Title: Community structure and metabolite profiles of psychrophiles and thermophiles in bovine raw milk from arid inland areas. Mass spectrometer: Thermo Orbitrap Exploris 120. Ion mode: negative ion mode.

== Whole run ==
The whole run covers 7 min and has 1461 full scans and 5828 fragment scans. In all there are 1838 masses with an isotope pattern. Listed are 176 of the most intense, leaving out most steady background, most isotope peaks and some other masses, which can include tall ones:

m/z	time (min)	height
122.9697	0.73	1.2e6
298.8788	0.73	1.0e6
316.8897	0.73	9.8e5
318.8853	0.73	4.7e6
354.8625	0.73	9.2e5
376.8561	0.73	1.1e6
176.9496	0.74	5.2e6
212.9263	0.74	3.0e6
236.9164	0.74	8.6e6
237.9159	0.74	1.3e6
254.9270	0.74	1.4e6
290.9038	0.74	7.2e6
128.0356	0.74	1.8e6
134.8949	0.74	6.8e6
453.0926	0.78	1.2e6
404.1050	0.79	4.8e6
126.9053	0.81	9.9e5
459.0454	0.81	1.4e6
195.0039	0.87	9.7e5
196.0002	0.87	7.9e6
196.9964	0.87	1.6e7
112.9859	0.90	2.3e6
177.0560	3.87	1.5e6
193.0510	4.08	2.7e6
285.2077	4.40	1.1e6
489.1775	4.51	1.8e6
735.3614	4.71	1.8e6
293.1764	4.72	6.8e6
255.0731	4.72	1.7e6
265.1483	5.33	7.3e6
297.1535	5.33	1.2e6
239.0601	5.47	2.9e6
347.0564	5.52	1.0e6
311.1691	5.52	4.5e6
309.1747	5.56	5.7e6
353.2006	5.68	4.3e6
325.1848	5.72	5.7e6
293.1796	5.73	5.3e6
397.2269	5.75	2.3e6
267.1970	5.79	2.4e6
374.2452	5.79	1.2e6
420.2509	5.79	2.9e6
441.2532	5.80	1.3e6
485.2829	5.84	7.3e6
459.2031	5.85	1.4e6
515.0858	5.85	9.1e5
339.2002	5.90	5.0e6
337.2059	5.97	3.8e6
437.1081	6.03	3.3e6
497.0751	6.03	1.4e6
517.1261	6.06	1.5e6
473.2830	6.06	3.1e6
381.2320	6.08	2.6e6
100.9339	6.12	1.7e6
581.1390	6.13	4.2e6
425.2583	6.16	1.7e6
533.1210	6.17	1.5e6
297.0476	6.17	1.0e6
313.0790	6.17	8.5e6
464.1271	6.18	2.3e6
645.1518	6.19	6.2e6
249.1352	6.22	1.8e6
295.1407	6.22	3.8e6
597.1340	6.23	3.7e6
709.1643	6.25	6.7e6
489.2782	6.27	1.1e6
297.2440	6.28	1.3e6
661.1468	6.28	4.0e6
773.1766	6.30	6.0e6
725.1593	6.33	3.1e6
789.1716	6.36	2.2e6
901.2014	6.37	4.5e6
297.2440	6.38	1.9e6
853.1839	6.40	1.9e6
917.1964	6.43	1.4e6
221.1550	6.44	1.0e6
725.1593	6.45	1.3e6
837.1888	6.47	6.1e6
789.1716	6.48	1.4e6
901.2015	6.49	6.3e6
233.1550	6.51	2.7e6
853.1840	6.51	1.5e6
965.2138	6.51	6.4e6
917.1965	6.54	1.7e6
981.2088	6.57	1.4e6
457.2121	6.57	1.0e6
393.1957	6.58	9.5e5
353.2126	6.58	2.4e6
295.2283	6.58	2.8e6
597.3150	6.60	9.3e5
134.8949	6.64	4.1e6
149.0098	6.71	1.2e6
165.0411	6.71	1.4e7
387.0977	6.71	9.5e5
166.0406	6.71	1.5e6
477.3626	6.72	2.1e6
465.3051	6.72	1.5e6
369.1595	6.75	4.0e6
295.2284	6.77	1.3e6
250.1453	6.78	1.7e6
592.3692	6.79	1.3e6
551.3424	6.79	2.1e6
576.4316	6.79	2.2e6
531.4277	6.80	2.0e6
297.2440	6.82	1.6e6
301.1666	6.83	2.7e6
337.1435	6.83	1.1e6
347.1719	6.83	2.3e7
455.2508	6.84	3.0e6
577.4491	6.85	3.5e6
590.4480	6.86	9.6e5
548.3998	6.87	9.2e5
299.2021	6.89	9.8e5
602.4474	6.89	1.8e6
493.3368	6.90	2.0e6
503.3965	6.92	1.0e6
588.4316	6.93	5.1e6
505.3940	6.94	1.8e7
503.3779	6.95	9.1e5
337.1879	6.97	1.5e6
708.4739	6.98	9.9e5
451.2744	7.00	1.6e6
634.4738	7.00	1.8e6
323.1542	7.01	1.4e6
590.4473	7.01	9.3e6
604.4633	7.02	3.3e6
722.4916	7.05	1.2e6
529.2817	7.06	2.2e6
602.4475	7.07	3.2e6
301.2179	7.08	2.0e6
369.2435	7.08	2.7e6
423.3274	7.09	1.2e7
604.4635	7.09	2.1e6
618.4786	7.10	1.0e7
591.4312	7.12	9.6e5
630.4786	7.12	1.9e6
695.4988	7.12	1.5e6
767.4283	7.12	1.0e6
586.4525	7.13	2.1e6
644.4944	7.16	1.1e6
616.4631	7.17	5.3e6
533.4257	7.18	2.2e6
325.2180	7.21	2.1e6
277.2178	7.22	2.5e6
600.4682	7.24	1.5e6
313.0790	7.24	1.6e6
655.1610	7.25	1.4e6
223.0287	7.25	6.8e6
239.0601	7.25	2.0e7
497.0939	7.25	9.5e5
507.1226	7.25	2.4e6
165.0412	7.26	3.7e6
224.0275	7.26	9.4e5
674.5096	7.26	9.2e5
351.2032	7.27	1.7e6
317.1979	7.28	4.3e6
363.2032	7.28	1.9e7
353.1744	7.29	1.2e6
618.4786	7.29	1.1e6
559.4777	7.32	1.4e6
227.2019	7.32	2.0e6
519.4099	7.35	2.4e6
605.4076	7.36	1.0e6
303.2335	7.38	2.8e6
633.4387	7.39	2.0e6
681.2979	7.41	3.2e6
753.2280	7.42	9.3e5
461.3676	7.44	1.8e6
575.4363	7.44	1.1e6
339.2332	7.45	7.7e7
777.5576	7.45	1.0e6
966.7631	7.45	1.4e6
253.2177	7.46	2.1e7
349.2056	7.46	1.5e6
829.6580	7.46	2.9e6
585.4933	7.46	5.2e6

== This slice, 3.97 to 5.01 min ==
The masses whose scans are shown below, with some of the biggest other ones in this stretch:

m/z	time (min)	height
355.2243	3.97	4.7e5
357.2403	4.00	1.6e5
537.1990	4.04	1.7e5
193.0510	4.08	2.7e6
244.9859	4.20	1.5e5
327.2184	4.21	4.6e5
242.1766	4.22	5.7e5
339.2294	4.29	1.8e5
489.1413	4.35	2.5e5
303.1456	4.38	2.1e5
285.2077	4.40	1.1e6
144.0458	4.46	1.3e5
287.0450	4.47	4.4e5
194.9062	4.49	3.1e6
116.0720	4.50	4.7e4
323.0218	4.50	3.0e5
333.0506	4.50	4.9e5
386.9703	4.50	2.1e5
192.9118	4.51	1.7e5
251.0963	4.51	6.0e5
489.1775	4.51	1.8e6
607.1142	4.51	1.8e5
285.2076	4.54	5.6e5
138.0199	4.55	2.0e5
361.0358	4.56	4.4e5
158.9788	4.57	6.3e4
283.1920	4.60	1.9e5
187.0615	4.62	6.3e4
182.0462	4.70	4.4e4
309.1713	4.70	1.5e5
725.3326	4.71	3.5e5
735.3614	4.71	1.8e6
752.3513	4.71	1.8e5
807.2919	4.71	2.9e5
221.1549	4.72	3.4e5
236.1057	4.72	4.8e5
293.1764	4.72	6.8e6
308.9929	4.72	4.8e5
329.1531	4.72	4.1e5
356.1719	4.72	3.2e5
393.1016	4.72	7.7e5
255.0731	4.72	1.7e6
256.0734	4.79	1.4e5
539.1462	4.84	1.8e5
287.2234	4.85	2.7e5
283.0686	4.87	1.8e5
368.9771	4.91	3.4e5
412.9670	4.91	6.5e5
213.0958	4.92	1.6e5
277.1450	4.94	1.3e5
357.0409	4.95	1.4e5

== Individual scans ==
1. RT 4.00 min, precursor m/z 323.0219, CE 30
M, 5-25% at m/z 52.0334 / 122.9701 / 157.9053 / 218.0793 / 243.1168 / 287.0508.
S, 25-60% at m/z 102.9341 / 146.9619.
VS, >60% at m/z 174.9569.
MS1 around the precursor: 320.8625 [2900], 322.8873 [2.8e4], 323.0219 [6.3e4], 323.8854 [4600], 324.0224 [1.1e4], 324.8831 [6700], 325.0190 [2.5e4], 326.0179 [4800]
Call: Reads as inorganic or metal-containing ion. Estimated probability 0.80.

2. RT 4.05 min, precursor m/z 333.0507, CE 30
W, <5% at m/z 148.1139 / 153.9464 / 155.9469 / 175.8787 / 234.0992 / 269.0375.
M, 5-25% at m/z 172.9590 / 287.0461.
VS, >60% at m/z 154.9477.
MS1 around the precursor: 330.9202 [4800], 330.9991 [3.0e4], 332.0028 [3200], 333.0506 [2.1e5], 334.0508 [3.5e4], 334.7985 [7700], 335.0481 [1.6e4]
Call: Reads as inorganic or metal-containing ion. Estimated probability 0.80.

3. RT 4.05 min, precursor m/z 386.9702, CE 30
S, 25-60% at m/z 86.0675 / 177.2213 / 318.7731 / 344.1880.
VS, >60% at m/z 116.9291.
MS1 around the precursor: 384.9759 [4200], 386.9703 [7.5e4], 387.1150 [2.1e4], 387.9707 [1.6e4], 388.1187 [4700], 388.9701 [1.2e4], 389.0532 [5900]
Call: Reads as inorganic or metal-containing ion. A better scan would help confirm this. Estimated probability 0.78.

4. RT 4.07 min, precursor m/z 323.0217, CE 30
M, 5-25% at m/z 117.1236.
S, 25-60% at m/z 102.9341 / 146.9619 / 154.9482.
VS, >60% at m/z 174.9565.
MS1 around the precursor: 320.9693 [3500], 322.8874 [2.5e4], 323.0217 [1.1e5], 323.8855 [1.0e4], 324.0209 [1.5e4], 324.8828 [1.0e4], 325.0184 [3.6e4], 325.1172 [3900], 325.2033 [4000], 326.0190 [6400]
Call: Reads as inorganic or metal-containing ion. Estimated probability 0.80.

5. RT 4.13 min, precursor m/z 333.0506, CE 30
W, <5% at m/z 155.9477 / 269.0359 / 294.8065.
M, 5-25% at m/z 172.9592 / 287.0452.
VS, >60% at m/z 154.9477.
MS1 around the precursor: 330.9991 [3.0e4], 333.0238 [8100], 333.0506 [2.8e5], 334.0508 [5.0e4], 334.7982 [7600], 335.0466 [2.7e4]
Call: Reads as inorganic or metal-containing ion. Estimated probability 0.80.

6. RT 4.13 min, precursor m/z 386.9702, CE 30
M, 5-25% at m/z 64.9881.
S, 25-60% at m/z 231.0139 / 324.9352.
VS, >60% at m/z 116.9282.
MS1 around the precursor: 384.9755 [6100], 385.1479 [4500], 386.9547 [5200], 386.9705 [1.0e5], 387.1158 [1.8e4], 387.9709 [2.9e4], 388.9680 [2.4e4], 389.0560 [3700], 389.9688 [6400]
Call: Reads as inorganic or metal-containing ion. Estimated probability 0.65.

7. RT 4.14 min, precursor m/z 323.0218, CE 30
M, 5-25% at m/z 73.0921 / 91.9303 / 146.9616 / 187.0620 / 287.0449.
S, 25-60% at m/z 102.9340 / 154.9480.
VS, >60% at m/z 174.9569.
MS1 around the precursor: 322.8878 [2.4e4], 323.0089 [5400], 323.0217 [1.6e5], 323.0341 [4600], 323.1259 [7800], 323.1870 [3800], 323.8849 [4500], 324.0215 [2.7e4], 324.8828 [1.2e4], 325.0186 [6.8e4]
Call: Reads as inorganic or metal-containing ion. Estimated probability 0.80.

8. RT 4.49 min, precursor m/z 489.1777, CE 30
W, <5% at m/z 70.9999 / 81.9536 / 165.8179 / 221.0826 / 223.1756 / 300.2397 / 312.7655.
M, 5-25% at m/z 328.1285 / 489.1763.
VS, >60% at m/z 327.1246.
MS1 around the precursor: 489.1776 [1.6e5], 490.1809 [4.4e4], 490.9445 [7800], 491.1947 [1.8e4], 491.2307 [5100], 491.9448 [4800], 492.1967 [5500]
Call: Best ion formula, uncertain: C25H29O10-. Estimated probability 0.52.
Annotated peaks:
221.0826 = C12H13O4-
327.1246 = C19H19O5-
489.1763 = precursor
Structure candidates for C25H30O10 [M-H]-, most likely first:
COc1ccc(C2CC(=O)c3c(c(C)c(OC)c(C)c3OC3OC(CO)C(O)C(O)C3O)O2)cc1 (0.11)
something else (0.89)

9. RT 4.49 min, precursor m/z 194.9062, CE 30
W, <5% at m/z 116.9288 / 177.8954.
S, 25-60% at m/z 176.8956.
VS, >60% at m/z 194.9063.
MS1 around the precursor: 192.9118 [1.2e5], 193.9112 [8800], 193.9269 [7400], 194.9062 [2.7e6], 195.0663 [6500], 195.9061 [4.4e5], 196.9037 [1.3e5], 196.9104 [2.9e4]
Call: Reads as inorganic or metal-containing ion. Estimated probability 0.80.

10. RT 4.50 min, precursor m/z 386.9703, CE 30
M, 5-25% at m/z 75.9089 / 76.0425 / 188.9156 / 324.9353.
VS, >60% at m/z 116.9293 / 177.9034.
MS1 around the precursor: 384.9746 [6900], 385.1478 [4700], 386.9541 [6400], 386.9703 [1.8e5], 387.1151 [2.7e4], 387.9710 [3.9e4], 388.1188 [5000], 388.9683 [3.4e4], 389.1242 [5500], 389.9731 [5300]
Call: Reads as inorganic or metal-containing ion. Estimated probability 0.65.

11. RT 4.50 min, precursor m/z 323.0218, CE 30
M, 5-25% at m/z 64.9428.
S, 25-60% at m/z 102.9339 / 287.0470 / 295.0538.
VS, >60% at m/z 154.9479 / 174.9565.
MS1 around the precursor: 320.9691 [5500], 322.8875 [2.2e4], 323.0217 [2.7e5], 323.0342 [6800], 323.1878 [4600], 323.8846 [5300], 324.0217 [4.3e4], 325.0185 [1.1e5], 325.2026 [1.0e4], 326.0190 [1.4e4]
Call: Reads as inorganic or metal-containing ion. Estimated probability 0.80.

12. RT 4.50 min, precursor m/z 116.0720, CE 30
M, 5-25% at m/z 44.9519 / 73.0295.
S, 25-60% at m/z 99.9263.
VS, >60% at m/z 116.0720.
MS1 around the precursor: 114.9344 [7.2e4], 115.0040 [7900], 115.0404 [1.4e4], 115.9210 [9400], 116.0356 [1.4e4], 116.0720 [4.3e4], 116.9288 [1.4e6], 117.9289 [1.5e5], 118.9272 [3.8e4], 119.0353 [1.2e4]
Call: Likely formula C5H11NO2 ([M-H]-, ion C5H10NO2-).

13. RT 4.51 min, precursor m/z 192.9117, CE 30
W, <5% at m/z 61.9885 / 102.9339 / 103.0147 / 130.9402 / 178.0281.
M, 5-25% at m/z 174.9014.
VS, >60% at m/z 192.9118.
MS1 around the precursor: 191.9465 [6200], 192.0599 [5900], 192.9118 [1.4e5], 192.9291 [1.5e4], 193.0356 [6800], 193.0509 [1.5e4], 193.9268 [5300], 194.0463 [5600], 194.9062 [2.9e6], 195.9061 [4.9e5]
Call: Reads as inorganic or metal-containing ion. Estimated probability 0.80.

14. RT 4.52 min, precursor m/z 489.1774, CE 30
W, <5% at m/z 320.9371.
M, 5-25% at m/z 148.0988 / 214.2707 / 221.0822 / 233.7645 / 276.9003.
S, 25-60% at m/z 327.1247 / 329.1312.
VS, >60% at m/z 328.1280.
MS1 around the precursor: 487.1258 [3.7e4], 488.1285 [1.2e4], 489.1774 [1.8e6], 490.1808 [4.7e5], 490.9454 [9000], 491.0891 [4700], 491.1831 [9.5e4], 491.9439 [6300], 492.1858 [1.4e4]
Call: Best ion formula, uncertain: C25H29O10-. Much of the strong signal is not assigned to this ion.

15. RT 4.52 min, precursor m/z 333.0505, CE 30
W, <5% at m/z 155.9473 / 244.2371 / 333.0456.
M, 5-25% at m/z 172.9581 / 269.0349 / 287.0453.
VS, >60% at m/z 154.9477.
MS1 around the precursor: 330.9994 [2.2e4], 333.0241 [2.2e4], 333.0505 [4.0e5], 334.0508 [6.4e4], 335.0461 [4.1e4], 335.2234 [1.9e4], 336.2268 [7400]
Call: Reads as inorganic or metal-containing ion. Estimated probability 0.80.

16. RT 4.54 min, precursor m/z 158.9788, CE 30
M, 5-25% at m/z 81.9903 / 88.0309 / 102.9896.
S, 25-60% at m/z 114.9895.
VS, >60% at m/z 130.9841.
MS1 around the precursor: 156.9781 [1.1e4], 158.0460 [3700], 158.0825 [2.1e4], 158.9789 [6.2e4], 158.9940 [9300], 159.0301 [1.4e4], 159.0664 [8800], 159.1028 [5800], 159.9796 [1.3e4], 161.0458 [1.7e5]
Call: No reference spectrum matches. No confident formula. Neutral losses: CO to 130.9841, CO2 to 114.9895.

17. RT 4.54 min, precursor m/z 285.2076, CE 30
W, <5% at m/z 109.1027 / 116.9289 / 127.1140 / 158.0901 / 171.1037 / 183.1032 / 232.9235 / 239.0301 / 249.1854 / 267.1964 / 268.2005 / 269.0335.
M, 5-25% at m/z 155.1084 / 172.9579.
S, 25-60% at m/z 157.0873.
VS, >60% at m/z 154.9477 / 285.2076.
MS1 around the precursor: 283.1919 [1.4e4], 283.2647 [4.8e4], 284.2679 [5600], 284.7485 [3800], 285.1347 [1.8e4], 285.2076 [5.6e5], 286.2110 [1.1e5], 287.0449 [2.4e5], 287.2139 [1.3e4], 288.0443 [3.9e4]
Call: Best ion formula, uncertain: C16H29O4-.

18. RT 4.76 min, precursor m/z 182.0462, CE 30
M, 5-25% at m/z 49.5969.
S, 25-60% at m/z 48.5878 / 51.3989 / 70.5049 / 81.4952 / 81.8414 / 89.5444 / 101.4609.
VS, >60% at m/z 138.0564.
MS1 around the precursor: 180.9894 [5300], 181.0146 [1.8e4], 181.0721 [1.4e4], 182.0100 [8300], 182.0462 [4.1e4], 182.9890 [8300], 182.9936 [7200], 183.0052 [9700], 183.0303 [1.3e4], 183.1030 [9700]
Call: The ion is C8H8NO4-. A better scan would help confirm this. Much of the strong signal is not assigned to this ion.

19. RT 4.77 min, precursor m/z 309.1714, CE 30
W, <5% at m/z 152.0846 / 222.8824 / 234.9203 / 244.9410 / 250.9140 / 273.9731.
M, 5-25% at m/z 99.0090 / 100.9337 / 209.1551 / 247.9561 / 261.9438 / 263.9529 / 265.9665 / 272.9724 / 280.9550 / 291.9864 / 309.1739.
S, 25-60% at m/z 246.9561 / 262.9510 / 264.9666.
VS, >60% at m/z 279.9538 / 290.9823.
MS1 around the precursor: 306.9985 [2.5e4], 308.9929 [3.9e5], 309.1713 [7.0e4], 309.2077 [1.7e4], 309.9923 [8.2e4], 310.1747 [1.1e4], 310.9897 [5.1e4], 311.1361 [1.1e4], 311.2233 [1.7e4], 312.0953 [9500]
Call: Best ion formula, uncertain: C17H25O5-. This spectrum alone may not be enough to confirm it. Much of the strong signal is not assigned to this ion. The spectrum may be mixed.

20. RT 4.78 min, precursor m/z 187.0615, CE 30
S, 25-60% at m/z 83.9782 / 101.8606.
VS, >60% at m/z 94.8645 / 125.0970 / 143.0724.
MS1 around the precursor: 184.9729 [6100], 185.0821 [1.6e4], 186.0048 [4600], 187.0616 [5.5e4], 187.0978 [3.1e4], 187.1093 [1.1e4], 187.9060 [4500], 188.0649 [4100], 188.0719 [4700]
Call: Likely formula C8H12O5 ([M-H]-, ion C8H11O5-). Much of the strong signal is not assigned to this ion.

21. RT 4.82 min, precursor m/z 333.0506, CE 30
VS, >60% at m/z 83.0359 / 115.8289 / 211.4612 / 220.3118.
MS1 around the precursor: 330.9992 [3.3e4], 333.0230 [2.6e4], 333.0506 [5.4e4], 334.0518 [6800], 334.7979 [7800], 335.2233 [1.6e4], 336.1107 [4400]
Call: Reads as inorganic or metal-containing ion. A better scan would help confirm this. Estimated probability 0.78.

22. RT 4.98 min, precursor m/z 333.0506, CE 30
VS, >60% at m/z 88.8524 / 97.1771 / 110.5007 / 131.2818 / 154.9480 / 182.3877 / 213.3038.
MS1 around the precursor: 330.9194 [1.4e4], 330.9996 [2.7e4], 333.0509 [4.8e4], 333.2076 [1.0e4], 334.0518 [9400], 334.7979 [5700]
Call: Reads as inorganic or metal-containing ion. A better scan would help confirm this. Estimated probability 0.78.

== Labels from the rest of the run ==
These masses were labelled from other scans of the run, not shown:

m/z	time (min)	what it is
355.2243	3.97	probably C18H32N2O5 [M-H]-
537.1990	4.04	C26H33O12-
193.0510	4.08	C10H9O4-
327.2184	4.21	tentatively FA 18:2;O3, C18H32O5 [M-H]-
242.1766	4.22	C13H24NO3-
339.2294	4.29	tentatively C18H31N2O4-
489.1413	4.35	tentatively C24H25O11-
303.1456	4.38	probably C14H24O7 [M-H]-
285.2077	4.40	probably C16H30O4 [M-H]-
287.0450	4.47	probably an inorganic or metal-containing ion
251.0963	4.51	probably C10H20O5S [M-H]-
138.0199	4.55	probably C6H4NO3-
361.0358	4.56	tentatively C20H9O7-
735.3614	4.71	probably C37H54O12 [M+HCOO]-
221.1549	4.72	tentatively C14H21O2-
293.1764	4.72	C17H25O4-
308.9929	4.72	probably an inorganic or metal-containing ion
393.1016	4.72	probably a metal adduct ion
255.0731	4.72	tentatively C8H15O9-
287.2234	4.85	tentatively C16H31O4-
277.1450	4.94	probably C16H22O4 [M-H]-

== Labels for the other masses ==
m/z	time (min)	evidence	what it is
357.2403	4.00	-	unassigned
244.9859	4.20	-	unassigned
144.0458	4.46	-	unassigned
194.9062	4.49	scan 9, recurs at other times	probably an inorganic or metal-containing ion (perhaps background, or a peak's tail)
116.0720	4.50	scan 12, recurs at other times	probably C5H11NO2 [M-H]- (perhaps background, or a peak's tail)
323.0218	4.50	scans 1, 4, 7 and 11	probably an inorganic or metal-containing ion
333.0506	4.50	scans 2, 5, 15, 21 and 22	probably an inorganic or metal-containing ion
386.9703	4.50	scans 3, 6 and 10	probably an inorganic or metal-containing ion
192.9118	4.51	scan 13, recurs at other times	probably an inorganic or metal-containing ion (perhaps background, or a peak's tail)
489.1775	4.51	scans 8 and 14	tentatively C25H29O10-
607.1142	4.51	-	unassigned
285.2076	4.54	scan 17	tentatively C16H29O4-
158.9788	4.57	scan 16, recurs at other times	unassigned (perhaps background, or a peak's tail)
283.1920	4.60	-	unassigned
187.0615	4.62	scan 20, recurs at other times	probably C8H12O5 [M-H]- (the spectrum may be mixed) (perhaps background, or a peak's tail)
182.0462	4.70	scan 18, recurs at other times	probably C8H8NO4- (the spectrum may be mixed) (perhaps background, or a peak's tail)
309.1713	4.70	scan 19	tentatively C17H25O5- (the spectrum may be mixed)
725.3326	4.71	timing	probably [M+Cl]- of the molecule that gives 735.3614 (C37H54O12)
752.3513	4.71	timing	probably [M+NO3]- of the molecule that gives 735.3614 (C37H54O12)
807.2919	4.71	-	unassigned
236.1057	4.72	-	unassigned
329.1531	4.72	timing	probably [M+Cl]- of the molecule that gives 293.1764 (C17H26O4)
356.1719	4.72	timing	probably [M+NO3]- of the molecule that gives 293.1764 (C17H26O4)
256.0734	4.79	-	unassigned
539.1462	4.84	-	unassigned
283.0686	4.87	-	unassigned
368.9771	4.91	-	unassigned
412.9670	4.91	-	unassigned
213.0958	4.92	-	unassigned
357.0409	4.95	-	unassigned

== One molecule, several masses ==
- At 4.71 min, 3 masses probably come from one molecule, C37H54O12: 735.3614 [M+HCOO]-, 725.3326 [M+Cl]- and 752.3513 [M+NO3]-.
- At 4.72 min, 3 masses probably come from one molecule, C17H26O4: 293.1764 [M-H]-, 329.1531 [M+Cl]- and 356.1719 [M+NO3]-.